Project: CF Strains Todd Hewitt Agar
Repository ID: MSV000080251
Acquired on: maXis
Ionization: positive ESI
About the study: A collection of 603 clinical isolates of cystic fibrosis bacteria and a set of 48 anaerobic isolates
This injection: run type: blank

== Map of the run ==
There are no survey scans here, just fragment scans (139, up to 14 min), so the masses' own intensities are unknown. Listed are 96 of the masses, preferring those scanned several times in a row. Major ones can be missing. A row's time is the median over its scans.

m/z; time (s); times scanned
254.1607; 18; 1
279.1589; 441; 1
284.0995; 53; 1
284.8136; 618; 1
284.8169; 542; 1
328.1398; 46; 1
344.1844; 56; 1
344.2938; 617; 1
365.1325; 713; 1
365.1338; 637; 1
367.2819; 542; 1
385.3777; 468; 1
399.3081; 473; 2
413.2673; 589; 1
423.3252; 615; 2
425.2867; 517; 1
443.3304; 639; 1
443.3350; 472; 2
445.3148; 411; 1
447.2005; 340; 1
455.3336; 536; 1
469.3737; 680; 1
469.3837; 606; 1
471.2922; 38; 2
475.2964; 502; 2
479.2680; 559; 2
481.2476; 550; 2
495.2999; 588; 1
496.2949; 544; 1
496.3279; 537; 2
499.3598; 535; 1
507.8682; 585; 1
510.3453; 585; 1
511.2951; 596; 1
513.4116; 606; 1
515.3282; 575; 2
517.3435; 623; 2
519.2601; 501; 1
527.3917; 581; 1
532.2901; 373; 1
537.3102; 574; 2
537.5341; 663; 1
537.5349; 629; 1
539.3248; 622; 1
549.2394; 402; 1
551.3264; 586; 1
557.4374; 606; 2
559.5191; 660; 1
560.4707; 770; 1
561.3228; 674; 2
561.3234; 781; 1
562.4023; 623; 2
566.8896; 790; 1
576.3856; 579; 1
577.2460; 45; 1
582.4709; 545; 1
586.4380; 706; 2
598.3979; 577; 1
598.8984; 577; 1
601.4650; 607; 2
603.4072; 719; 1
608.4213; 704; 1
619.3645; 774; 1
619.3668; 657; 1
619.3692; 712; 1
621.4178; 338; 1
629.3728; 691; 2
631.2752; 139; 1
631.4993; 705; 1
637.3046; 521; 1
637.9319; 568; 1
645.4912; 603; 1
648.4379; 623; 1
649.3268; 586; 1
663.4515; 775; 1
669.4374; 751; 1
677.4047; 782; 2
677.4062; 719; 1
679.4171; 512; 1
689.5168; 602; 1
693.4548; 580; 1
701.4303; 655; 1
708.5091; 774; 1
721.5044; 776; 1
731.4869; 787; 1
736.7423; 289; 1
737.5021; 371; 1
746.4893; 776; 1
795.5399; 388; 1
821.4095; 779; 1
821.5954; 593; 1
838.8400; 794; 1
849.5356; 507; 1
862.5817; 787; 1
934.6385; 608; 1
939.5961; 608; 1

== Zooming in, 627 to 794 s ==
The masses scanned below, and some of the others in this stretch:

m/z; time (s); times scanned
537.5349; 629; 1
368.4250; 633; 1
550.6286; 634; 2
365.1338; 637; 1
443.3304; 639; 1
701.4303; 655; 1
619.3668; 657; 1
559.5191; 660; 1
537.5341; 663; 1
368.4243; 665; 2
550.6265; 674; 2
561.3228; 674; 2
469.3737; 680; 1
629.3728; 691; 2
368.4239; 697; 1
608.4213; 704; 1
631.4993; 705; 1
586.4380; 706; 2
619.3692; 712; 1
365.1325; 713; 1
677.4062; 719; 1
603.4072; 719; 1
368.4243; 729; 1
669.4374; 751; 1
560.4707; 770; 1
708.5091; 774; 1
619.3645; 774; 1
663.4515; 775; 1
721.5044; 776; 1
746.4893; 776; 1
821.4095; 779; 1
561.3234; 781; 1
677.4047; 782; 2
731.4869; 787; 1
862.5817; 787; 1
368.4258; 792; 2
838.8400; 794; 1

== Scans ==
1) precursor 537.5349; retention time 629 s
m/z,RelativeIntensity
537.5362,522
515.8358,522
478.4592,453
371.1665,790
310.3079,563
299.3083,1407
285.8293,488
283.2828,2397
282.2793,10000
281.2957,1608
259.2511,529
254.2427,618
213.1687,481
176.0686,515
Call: Best ion formula, uncertain: C34H69N2O2+. Estimated probability 0.61.
Candidates for C34H68N2O2 [M+H]+, with the chance of each: N-[2-(hexadecanoylamino)ethyl]hexadecanamide, CCCCCCCCCCCCCCCC(=O)NCCNC(=O)CCCCCCCCCCCCCCC 0.33; not listed 0.67
Fragment ions: 537.5362 precursor; 478.4592 C31H60NO2+ (C3H9N lost); 310.3079 C20H40NO+; 282.2793 C18H36NO+; 281.2957 C18H37N2+

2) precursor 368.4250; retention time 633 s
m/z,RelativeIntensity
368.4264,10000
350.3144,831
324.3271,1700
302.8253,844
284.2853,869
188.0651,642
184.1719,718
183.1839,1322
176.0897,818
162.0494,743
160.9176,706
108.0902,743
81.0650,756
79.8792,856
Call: Best ion formula, uncertain: C25H54N+.

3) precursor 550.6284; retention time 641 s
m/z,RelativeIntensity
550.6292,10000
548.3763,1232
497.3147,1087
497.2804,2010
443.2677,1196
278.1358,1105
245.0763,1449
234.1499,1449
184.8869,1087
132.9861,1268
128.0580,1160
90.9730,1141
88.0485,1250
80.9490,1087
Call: Best ion formula, uncertain: C38H80N+. Some main peaks are unassigned, so the spectrum may be mixed.

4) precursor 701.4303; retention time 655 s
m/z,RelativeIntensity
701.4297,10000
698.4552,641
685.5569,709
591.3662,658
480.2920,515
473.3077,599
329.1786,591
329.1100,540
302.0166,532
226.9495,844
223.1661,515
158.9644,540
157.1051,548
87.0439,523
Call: Best ion formula, uncertain: C40H61O10+. This scan alone may not settle the call.

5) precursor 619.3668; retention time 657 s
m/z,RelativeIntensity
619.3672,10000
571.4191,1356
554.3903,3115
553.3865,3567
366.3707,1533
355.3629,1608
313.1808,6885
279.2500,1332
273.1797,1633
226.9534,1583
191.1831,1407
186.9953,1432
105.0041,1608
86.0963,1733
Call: Small ions: 86.0963 C5H12N+. Commonly read as 86.0963 (leucine or isoleucine immonium), though other structures fit.

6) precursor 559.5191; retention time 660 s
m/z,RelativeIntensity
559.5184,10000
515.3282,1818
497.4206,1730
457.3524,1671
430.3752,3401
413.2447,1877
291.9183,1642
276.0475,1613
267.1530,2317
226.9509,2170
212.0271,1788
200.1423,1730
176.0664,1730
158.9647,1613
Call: Best ion formula, uncertain: C34H68N2NaO2+. This ion alone may not settle the call. Some main peaks are unassigned, so the spectrum may be mixed.

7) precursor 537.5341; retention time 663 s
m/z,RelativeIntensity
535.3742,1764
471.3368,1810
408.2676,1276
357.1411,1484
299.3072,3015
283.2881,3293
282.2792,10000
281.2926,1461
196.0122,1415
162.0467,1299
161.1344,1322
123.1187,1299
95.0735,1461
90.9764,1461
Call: Best ion formula, uncertain: C34H69N2O2+.

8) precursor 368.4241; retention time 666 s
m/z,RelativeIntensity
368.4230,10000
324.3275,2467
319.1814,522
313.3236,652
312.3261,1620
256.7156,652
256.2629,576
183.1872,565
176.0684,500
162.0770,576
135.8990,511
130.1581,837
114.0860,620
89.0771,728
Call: Best ion formula, uncertain: C25H54N+.

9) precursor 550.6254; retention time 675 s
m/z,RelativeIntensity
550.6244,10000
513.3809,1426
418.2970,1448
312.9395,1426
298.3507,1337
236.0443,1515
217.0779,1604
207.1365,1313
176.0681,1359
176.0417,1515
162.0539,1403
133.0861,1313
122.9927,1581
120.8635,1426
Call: Best ion formula, uncertain: C38H80N+. This scan alone may not settle the call. Some main peaks are unassigned, so the spectrum may be mixed.

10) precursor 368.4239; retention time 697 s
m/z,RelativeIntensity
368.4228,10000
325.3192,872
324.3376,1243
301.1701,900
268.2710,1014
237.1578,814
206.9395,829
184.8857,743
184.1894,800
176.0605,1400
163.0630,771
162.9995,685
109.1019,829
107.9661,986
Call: Best ion formula, uncertain: C25H54N+. This scan alone may not settle the call.

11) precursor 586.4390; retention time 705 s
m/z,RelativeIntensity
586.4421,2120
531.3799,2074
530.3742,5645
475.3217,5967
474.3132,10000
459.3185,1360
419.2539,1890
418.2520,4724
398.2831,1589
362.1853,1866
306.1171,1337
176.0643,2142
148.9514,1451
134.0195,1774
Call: Best ion formula, uncertain: C38H56N3O2+. This scan alone may not settle the call. Estimated probability 0.69.
Fragment ions: 530.3742 C34H48N3O2+ (C4H8 lost); 474.3132 C30H40N3O2+ (C8H16 lost); 398.2831 C29H36N+ (C9H20N2O2 lost); 362.1853 C22H24N3O2+

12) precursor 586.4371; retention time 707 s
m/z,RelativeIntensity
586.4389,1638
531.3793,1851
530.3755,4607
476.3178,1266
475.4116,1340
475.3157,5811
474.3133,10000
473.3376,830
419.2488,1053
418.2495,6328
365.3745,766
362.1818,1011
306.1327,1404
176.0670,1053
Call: Best ion formula, uncertain: C38H56N3O2+. This scan alone may not settle the call. Estimated probability 0.71.
Fragment ions: 586.4389 precursor; 530.3755 C34H48N3O2+ (C4H8 lost); 474.3133 C30H40N3O2+ (C8H16 lost); 473.3376 C33H45O2+ (C5H11N3 lost); 418.2495 C26H32N3O2+ (C12H24 lost); 365.3745 C25H49O+

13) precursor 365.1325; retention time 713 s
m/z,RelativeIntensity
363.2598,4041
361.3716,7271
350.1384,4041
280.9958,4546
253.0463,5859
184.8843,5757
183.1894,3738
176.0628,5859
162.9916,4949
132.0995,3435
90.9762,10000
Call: Best ion formula, uncertain: C20H22NaO5+. This scan alone may not settle the call. Some main peaks are unassigned, so the spectrum may be mixed.

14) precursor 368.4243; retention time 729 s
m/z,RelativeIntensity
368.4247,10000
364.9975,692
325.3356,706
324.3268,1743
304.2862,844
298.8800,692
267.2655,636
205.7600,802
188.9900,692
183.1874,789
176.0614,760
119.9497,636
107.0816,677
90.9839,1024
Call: Best ion formula, uncertain: C25H54N+.

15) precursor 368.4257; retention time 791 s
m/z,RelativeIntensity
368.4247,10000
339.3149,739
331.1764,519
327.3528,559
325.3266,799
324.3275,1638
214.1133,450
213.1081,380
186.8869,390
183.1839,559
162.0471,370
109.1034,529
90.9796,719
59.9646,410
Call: Best ion formula, uncertain: C25H54N+. This scan alone may not settle the call.

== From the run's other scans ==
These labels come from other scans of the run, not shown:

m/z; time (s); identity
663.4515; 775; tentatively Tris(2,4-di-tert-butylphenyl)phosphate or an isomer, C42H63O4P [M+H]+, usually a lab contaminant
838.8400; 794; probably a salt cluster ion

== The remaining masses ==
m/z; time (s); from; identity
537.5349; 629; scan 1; tentatively C34H69N2O2+
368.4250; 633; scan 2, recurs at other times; tentatively C25H54N+ (perhaps background, or a peak's tail)
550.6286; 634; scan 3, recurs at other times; tentatively C38H80N+ (the spectrum may be mixed) (perhaps background, or a peak's tail)
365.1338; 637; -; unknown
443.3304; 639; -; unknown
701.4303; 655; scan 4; tentatively C40H61O10+
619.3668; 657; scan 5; unknown
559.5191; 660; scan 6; tentatively C34H68N2NaO2+ (the spectrum may be mixed)
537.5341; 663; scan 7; tentatively C34H69N2O2+
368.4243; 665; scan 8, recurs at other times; tentatively C25H54N+ (perhaps background, or a peak's tail)
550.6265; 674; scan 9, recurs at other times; tentatively C38H80N+ (the spectrum may be mixed) (perhaps background, or a peak's tail)
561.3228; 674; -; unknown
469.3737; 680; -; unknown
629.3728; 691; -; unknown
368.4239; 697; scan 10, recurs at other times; tentatively C25H54N+ (perhaps background, or a peak's tail)
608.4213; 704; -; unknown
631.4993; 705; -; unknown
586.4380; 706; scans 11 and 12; tentatively C38H56N3O2+
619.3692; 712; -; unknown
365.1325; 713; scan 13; tentatively C20H22NaO5+ (the spectrum may be mixed)
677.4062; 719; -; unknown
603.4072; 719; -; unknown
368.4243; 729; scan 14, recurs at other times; tentatively C25H54N+ (perhaps background, or a peak's tail)
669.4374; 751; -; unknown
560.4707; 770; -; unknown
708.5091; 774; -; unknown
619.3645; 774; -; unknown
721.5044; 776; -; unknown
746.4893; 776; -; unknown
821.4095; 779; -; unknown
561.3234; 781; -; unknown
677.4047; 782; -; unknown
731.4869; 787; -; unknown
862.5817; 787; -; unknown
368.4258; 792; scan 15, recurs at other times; tentatively C25H54N+ (perhaps background, or a peak's tail)